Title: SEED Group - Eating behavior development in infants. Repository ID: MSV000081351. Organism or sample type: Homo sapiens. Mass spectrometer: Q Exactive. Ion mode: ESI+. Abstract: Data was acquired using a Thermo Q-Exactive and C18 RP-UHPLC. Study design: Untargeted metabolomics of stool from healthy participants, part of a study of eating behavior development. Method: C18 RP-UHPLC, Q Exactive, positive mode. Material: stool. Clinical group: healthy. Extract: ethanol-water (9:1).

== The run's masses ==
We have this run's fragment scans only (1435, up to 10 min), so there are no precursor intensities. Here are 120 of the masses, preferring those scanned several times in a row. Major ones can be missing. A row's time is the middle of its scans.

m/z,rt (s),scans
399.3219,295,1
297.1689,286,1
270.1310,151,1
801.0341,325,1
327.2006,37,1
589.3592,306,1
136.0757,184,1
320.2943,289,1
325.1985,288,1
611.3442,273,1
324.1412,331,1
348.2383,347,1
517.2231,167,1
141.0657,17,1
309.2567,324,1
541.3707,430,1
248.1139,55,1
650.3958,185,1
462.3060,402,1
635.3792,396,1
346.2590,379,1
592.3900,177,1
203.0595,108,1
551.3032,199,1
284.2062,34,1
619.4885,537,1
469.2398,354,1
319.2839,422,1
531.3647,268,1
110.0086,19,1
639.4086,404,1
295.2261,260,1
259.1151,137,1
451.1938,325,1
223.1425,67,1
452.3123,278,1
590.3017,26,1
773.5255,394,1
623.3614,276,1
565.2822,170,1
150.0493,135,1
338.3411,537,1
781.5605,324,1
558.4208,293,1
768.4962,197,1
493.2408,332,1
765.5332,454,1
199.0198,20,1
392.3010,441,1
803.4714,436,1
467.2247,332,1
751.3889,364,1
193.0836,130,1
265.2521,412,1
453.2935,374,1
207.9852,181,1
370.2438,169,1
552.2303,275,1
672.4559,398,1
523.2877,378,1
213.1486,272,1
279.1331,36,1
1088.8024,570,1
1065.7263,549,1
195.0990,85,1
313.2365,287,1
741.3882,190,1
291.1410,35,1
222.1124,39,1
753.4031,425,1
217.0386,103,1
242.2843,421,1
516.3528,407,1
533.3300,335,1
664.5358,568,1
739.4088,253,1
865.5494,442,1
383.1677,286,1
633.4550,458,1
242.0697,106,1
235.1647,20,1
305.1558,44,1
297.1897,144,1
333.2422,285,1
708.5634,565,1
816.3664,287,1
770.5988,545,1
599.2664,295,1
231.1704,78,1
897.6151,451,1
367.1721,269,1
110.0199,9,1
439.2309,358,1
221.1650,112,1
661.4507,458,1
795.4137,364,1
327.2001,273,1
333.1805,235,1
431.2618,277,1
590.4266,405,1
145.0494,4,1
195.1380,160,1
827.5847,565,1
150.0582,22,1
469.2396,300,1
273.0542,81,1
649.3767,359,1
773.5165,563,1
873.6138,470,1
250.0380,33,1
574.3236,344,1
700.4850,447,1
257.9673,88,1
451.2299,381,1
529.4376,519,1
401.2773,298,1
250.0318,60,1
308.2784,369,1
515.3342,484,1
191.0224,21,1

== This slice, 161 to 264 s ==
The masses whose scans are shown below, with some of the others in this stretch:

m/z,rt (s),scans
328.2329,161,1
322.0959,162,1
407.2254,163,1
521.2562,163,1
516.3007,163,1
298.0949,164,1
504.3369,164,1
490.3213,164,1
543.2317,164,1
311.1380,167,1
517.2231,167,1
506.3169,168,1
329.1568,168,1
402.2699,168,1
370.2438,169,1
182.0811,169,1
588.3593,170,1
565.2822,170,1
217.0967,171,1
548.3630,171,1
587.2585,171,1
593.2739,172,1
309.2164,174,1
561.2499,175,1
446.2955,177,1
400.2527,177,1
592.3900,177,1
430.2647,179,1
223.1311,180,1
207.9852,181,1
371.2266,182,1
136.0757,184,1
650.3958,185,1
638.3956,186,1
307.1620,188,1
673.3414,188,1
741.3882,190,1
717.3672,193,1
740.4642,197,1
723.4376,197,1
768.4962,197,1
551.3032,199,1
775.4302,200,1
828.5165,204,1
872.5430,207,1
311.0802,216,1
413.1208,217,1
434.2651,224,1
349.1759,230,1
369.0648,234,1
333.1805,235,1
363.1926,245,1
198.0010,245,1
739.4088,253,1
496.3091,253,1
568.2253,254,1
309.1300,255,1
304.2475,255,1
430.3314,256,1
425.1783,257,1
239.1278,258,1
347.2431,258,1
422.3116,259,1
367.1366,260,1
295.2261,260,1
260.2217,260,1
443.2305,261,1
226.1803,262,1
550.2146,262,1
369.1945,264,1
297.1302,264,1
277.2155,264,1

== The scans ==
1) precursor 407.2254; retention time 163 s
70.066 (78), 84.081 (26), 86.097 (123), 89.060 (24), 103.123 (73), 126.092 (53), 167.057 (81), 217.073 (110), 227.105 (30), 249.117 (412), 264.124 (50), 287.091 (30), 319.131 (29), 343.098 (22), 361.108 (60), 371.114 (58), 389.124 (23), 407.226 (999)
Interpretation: Ion C18H32N4NaO5+, likely [M+Na]+ of C18H32N4O5; structure open. Another ion of the same compound would help confirm this.
Assigned peaks:
- 70.066 C4H8N+
- 84.081 C5H10N+
- 86.097 C5H12N+
- 103.123 C5H15N2+
- 126.092 C7H12NO+
- 167.057 C6H7N4O2+
- 227.105 C13H16NaO2+ (C5H16N4O3 lost)
- 249.117 C6H18N4NaO5+ (C12H14 lost)
- 264.124 C14H18NO4+
- 407.226 C18H32N4NaO5+ precursor

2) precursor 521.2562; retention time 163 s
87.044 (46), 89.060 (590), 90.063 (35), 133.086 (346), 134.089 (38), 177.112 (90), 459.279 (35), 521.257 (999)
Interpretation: Ion C22H42NaO12+, likely [M+Na]+ of C22H42O12; structure open. Another ion of the same compound would help confirm this.
Assigned peaks:
- 87.044 C4H7O2+
- 89.060 C4H9O2+
- 177.112 C8H17O4+
- 521.257 C22H42NaO12+ precursor

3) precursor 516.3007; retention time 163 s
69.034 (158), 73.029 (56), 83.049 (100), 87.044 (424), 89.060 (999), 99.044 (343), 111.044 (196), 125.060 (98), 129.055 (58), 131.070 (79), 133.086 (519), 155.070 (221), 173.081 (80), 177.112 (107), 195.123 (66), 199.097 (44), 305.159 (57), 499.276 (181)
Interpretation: Elutes with scan 2, and together they fit one molecule, C22H42O12, as [M+Na]+ there and [M+NH4]+ here. The ion is then C22H46NO12+.
Assigned peaks:
- 69.034 C4H5O+
- 73.029 C3H5O2+
- 83.049 C5H7O+
- 87.044 C4H7O2+
- 89.060 C4H9O2+
- 99.044 C5H7O2+
- 111.044 C6H7O2+
- 125.060 C7H9O2+
- 129.055 C6H9O3+
- 131.070 C6H11O3+
- 155.070 C8H11O3+
- 173.081 C8H13O4+
- 177.112 C8H17O4+
- 195.123 C8H19O5+
- 199.097 C10H15O4+
- 499.276 C22H43O12+ (NH3 lost)
Ranked candidates for C22H42O12 [M+NH4]+:
- OCCOCCOCCOCCOC1COC2C(OCCOCCOCCOCCO)COC12: 28%
- O=C(CCCCC(=O)OCCOCCOCCOCCO)OCCOCCOCCOCCO: 6%
- OCCOCCOCCOCCOCCOC1COC2C(OCCOCCOCCO)COC12 (in silico): 3%
- not listed: 63%

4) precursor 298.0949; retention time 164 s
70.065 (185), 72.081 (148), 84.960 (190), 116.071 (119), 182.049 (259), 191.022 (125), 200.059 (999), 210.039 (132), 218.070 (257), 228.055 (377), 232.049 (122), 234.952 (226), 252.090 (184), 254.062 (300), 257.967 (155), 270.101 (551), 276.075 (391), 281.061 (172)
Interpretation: Neutral losses: CO to 270.101, CH2O2 to 252.090. Small ions: 116.071 C5H10NO2+, 72.081 C4H10N+, 70.065 C4H8N+. No formula scored well. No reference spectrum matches.

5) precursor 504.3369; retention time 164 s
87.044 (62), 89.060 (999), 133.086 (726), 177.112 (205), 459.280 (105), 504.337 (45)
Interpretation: [M+NH4]+ of C22H46O11; best candidate, uncertain: CCOCCOCCOCCOCCOCCOCCOCCOCCOCCOCCO. Class: Organooxygen compounds.
Assigned peaks:
- 87.044 C4H7O2+
- 89.060 C4H9O2+
- 177.112 C8H17O4+
- 459.280 C20H43O11+ (C2H7N lost)
- 504.337 C22H50NO11+ precursor
Ranked candidates for C22H46O11 [M+NH4]+:
- CCOCCOCCOCCOCCOCCOCCOCCOCCOCCOCCO: 64%
- OCCOCCOCCOCCOCCCCOCCOCCOCCOCCOCCO: 3%
- not listed: 33%

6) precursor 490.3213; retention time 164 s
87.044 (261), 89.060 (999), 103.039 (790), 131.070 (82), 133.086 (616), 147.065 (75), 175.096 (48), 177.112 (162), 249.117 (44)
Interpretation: [M+NH4]+ of C21H44O11; best candidate, uncertain: COCCOCCOCCOCCOCCOCCOCCOCCOCCOCCO. Class: Organooxygen compounds.
Assigned peaks:
- 87.044 C4H7O2+
- 89.060 C4H9O2+
- 103.039 C4H7O3+
- 131.070 C6H11O3+
- 147.065 C6H11O4+
- 175.096 C8H15O4+
- 177.112 C8H17O4+
Ranked candidates for C21H44O11 [M+NH4]+:
- COCCOCCOCCOCCOCCOCCOCCOCCOCCOCCO: 53%
- not listed: 47%

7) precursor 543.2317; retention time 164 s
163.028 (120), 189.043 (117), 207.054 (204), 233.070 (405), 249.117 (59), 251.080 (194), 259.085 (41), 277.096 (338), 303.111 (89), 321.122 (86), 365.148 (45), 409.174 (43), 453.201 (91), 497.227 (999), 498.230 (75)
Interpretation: Tentative composition C26H36N2NaO9+. Another ion of the same compound would help confirm this.
Assigned peaks:
- 233.070 C13H10N2NaO+
- 251.080 C13H12N2NaO2+
- 259.085 C15H12N2NaO+
- 277.096 C15H14N2NaO2+
- 303.111 C17H16N2NaO2+
- 321.122 C17H18N2NaO3+
- 365.148 C19H22N2NaO4+ (C7H14O5 lost)
- 497.227 C25H34N2NaO7+ (CH2O2 lost)

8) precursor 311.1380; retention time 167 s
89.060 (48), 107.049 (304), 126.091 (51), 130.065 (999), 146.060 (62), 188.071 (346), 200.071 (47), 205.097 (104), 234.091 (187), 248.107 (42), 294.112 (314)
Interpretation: Tentatively O=C(O)C(Cc1c[nH]c2ccccc12)NCc1ccc(O)cc1 or a related isomer (C18H18N2O3, [M+H]+).
Assigned peaks:
- 107.049 C7H7O+
- 126.091 C7H12NO+ (C11H7NO2 lost)
- 130.065 C9H8N+ (C9H11NO3 lost)
- 146.060 C9H8NO+ (C9H11NO2 lost)
- 188.071 C11H10NO2+ (C7H9NO lost)
- 200.071 C12H10NO2+ (C6H9NO lost)
- 205.097 C11H13N2O2+ (C7H6O lost)
- 234.091 C16H12NO+ (C2H7NO2 lost)
- 248.107 C17H14NO+ (CH5NO2 lost)
- 294.112 C18H16NO3+ (NH3 lost)
Ranked candidates for C18H18N2O3 [M+H]+:
- O=C(O)C(Cc1c[nH]c2ccccc12)NCc1ccc(O)cc1: 31%
- not listed: 69%

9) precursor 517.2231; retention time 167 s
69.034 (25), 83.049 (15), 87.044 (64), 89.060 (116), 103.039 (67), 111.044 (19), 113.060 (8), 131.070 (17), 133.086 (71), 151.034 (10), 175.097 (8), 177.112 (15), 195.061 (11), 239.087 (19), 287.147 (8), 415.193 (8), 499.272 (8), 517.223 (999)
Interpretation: Tentative formulas, best first: C19H37N2O14+ 0.60. The first would be C19H36N2O14 as [M+H]+. Assuming C19H37N2O14+: fragment formulas: 415.193 C15H31N2O11+, 195.061 C5H11N2O6+, 177.112 C8H17O4+, 175.097 C8H15O4+, 151.034 C3H7N2O5+, 131.070 C6H11O3+, 113.060 C6H9O2+, 111.044 C6H7O2+, 103.039 C4H7O3+, 89.060 C4H9O2+, 87.044 C4H7O2+, 83.049 C5H7O+, 69.034 C4H5O+. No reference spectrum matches.

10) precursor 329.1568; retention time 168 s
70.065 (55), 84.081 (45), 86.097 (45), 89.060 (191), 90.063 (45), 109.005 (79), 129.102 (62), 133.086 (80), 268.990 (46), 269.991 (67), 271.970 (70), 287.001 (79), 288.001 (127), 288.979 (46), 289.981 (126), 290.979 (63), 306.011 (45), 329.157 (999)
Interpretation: Small ions: 89.060 C4H9O2+, 86.097 C5H12N+, 84.081 C5H10N+, 70.065 C4H8N+. No formula scored well. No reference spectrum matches.

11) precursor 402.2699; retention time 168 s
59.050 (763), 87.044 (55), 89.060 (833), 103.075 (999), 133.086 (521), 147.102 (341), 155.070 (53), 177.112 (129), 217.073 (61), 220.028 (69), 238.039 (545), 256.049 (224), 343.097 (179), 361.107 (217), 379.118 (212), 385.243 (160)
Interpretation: [M+NH4]+ of C17H36O9; best candidate, uncertain: COCCOCCOCCOCCOCCOCCOCCOCCO. Class: Organooxygen compounds.
Assigned peaks:
- 59.050 C3H7O+
- 87.044 C4H7O2+
- 89.060 C4H9O2+
- 103.075 C5H11O2+
- 147.102 C7H15O3+
- 155.070 C8H11O3+
- 177.112 C8H17O4+
- 385.243 C17H37O9+ (NH3 lost)
Ranked candidates for C17H36O9 [M+NH4]+:
- COCCOCCOCCOCCOCCOCCOCCOCCO: 66%
- not listed: 34%

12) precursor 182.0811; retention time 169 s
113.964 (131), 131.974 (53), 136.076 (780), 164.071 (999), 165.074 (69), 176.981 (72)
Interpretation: Ion C9H12NO3+, likely [M+H]+ of C9H11NO3; structure open.
Assigned peaks:
- 136.076 C8H10NO+ (CH2O2 lost)
- 164.071 C9H10NO2+ (H2O lost)

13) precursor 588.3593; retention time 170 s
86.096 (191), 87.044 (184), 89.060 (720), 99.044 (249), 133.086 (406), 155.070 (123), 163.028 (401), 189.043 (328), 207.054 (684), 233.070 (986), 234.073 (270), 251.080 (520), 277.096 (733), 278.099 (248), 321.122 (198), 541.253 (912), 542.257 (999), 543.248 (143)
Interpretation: The ion is C26H54NO13+. This scan alone may not settle the call.

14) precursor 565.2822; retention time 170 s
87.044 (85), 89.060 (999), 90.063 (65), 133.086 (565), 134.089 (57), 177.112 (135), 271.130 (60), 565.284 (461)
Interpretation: Ion C24H46NaO13+, likely [M+Na]+ of C24H46O13; structure open. Another ion of the same compound would help confirm this.
Assigned peaks:
- 87.044 C4H7O2+
- 89.060 C4H9O2+
- 177.112 C8H17O4+
- 565.284 C24H46NaO13+ precursor

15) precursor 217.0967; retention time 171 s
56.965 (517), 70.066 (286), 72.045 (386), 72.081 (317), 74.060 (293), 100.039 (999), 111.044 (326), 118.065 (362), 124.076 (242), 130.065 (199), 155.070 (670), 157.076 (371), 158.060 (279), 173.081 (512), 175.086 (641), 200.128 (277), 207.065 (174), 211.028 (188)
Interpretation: Neutral losses: C2H2O to 175.086, C2H4O2 to 157.076. Small ions: 157.076 C10H9N2+, 130.065 C9H8N+, 124.076 C7H10NO+, 118.065 C8H8N+, 74.060 C3H8NO+, 72.081 C4H10N+, 72.045 C3H6NO+, 70.066 C4H8N+. No formula scored well. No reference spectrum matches.

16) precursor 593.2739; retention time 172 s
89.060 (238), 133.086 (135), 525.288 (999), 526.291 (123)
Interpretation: Small ions: 89.060 C4H9O2+. No formula scored well. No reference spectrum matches.

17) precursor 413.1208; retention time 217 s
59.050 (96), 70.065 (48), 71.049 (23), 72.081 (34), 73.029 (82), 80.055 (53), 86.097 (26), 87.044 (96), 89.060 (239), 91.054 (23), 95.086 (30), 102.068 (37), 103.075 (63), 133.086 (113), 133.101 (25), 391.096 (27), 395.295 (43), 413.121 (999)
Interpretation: Small ions: 95.086 C7H11+, 91.054 C7H7+, 89.060 C4H9O2+, 87.044 C4H7O2+, 86.097 C5H12N+, 73.029 C3H5O2+, 72.081 C4H10N+, 71.049 C4H7O+, 70.065 C4H8N+, 59.050 C3H7O+. No formula scored well. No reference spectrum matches.

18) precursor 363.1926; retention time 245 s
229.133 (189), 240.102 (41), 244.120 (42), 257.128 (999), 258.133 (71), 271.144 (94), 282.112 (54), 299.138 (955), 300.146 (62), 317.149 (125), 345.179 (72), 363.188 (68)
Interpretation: Tentative formulas, best first: C19H27N2O5+ 0.31. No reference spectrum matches.

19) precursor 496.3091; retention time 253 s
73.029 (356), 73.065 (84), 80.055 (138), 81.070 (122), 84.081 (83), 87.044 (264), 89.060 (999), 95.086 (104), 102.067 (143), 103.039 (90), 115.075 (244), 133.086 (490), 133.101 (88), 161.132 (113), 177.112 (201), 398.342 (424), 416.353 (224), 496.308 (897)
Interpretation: Tentative composition C27H46NO5S+. Another ion of the same compound would help confirm this.
Assigned peaks:
- 73.029 C3H5O2+
- 73.065 C4H9O+
- 81.070 C6H9+
- 84.081 C5H10N+
- 87.044 C4H7O2+
- 95.086 C7H11+
- 103.039 C4H7O3+
- 115.075 C6H11O2+
- 161.132 C12H17+
- 398.342 C27H44NO+ (H2O4S lost)
- 416.353 C27H46NO2+ (SO3 lost)
- 496.308 C27H46NO5S+ precursor

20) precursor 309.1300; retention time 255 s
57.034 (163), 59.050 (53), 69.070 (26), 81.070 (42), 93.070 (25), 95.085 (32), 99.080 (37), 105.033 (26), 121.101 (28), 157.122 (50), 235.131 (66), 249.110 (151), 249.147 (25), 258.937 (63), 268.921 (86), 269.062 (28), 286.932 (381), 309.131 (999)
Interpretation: Tentative composition C14H22NaO6+. This scan alone may not settle the call.

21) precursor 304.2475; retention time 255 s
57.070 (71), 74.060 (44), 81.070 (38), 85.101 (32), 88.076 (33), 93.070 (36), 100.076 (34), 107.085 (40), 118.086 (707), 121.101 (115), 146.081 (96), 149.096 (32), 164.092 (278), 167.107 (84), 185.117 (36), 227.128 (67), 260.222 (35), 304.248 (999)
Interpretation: Ion C16H34NO4+, likely [M]+ of C16H34NO4; structure open.
Assigned peaks:
- 57.070 C4H9+
- 74.060 C3H8NO+
- 81.070 C6H9+
- 85.101 C6H13+
- 88.076 C4H10NO+
- 93.070 C7H9+
- 100.076 C5H10NO+
- 107.085 C8H11+
- 118.086 C5H12NO2+ (C11H22O2 lost)
- 121.101 C9H13+
- 146.081 C6H12NO3+ (C10H22O lost)
- 149.096 C10H13O+
- 164.092 C6H14NO4+ (C10H20 lost)
- 167.107 C10H15O2+
- 260.222 C14H30NO3+ (C2H4O lost)
- 304.248 C16H34NO4+ precursor
Ranked candidates for C16H34NO4 [M]+:
- CCCCCCCCCC[N+](CCO)(CCO)CC(=O)O (in silico): 22%
- not listed: 78%

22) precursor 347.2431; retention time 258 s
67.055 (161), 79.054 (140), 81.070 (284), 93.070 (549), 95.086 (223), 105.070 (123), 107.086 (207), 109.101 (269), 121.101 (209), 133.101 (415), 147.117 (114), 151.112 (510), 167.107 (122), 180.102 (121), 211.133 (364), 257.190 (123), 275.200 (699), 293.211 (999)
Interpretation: A weak lead: FA 18:1;O4, C18H34O6, [M+H]+.
Assigned peaks:
- 67.055 C5H7+
- 79.054 C6H7+
- 81.070 C6H9+
- 93.070 C7H9+
- 95.086 C7H11+
- 105.070 C8H9+
- 107.086 C8H11+
- 109.101 C8H13+
- 121.101 C9H13+
- 147.117 C11H15+
- 151.112 C10H15O+
- 167.107 C10H15O2+
- 257.190 C18H25O+
- 275.200 C18H27O2+
- 293.211 C18H29O3+ (3 H2O lost)

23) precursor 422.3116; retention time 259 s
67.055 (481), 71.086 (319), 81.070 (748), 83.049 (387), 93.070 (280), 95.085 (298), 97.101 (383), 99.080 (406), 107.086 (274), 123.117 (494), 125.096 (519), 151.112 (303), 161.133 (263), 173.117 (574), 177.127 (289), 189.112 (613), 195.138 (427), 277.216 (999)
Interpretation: Probably MG 18:1;O3, C21H40O7, as [M+NH4]+.
Assigned peaks:
- 67.055 C5H7+
- 71.086 C5H11+
- 81.070 C6H9+
- 83.049 C5H7O+
- 93.070 C7H9+
- 95.085 C7H11+
- 97.101 C7H13+
- 99.080 C6H11O+
- 107.086 C8H11+
- 123.117 C9H15+
- 125.096 C8H13O+
- 151.112 C10H15O+
- 161.133 C12H17+
- 173.117 C9H17O3+
- 177.127 C12H17O+
- 189.112 C9H17O4+
- 195.138 C12H19O2+
- 277.216 C18H29O2+

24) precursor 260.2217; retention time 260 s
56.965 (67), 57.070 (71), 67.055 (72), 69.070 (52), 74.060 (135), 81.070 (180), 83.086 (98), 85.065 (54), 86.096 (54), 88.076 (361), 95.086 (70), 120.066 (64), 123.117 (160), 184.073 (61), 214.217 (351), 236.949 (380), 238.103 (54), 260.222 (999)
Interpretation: The ion is C14H30NO3+. Class: Carboxylic acids and derivatives.
Assigned peaks:
- 57.070 C4H9+
- 67.055 C5H7+
- 69.070 C5H9+ (C9H21NO3 lost)
- 74.060 C3H8NO+ (C11H22O2 lost)
- 81.070 C6H9+
- 83.086 C6H11+ (C8H19NO3 lost)
- 85.065 C5H9O+ (C9H21NO2 lost)
- 86.096 C5H12N+ (C9H18O3 lost)
- 88.076 C4H10NO+ (C10H20O2 lost)
- 95.086 C7H11+
- 120.066 C4H10NO3+ (C10H20 lost)
- 123.117 C9H15+
- 214.217 C13H28NO+ (CH2O2 lost)
- 260.222 C14H30NO3+ precursor

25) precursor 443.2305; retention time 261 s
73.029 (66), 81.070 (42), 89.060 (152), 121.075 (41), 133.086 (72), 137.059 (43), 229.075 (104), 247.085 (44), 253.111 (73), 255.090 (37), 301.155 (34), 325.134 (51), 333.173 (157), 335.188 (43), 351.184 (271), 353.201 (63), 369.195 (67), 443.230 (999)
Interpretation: Small ions: 121.075 C7H9N2+, 89.060 C4H9O2+, 81.070 C6H9+, 73.029 C3H5O2+. No formula scored well. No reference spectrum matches.

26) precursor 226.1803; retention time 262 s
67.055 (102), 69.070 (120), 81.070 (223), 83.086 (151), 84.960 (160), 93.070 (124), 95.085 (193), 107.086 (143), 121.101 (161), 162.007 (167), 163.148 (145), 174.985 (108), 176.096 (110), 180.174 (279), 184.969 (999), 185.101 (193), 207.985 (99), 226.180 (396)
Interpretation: The ion is C13H24NO2+. This scan alone may not settle the call.

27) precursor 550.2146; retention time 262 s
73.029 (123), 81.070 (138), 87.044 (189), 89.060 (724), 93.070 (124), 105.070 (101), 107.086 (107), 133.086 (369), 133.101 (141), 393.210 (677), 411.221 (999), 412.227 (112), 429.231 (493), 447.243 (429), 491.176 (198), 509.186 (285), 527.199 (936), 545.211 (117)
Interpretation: Small ions: 107.086 C8H11+, 105.070 C8H9+, 93.070 C7H9+, 89.060 C4H9O2+, 87.044 C4H7O2+, 81.070 C6H9+, 73.029 C3H5O2+. No formula scored well. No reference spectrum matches.

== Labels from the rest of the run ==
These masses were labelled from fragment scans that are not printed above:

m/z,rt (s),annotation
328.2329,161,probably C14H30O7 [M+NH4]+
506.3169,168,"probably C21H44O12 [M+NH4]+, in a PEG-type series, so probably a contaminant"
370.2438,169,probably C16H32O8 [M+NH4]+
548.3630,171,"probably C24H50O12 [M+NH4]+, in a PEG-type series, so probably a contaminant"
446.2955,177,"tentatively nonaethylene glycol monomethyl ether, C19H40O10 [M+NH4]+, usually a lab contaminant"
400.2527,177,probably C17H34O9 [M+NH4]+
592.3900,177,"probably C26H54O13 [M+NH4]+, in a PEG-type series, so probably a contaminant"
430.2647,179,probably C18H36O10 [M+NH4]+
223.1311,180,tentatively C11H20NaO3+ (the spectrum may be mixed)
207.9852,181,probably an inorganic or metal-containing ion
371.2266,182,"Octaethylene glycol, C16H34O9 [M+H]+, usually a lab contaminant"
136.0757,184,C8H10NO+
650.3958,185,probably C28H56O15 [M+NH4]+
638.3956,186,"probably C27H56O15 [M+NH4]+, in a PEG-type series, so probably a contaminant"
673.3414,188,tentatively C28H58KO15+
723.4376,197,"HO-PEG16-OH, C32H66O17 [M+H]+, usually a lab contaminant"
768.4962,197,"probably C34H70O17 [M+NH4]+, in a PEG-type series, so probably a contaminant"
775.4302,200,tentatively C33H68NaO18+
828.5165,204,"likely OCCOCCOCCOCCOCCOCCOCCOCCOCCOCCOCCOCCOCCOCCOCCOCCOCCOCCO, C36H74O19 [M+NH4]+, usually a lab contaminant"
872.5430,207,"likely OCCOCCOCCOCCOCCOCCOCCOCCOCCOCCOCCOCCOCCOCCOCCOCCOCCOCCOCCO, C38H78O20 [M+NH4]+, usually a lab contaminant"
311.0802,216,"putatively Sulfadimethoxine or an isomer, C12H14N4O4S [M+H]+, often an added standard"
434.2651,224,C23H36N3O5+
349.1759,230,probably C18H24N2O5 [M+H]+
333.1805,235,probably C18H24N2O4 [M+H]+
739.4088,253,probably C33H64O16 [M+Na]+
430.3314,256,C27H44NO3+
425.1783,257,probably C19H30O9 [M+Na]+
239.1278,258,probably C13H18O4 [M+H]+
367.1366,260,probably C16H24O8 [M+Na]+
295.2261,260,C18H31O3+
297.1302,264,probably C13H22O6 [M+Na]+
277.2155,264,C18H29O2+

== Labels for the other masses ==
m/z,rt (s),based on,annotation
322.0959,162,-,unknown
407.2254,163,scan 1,probably C18H32N4O5 [M+Na]+
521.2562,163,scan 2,probably C22H42O12 [M+Na]+
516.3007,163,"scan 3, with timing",probably [M+NH4]+ of the molecule that gives 521.2562 (C22H42O12)
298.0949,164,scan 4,unknown
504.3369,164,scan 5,"tentatively CCOCCOCCOCCOCCOCCOCCOCCOCCOCCOCCO, C22H46O11 [M+NH4]+, usually a lab contaminant"
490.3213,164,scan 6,"tentatively COCCOCCOCCOCCOCCOCCOCCOCCOCCOCCO, C21H44O11 [M+NH4]+, usually a lab contaminant"
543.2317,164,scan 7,tentatively C26H36N2NaO9+
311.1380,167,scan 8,"tentatively O=C(O)C(Cc1c[nH]c2ccccc12)NCc1ccc(O)cc1 or an isomer, C18H18N2O3 [M+H]+"
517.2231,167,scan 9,unknown
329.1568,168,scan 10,unknown
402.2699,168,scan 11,"tentatively COCCOCCOCCOCCOCCOCCOCCOCCO, C17H36O9 [M+NH4]+, usually a lab contaminant"
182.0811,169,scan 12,probably C9H11NO3 [M+H]+
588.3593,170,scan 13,probably C26H54NO13+
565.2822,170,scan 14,probably C24H46O13 [M+Na]+
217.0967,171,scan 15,unknown
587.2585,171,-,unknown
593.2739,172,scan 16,unknown
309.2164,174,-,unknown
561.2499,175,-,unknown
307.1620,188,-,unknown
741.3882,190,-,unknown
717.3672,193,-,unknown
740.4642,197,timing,"probably [M+NH4]+ of the molecule that gives 723.4376 (HO-PEG16-OH), usually a lab contaminant"
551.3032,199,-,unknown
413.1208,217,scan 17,unknown
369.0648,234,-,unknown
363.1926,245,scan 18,unknown
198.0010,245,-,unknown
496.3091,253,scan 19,tentatively C27H46NO5S+
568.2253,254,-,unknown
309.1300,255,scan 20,tentatively C14H22NaO6+
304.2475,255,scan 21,probably C16H34NO4 [M]+
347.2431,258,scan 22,"tentatively FA 18:1;O4, C18H34O6 [M+H]+"
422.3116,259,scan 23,"likely MG 18:1;O3, C21H40O7 [M+NH4]+"
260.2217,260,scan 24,C14H30NO3+
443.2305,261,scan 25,unknown
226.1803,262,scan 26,probably C13H24NO2+
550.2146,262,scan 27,unknown
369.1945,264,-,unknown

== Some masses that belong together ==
- At 163 s, 2 masses probably come from one molecule, C22H42O12: 521.2562 [M+Na]+ and 516.3007 [M+NH4]+.
- At 197 s, 2 masses probably come from one molecule, HO-PEG16-OH (C32H66O17), usually a lab contaminant: 723.4376 [M+H]+ and 740.4642 [M+NH4]+.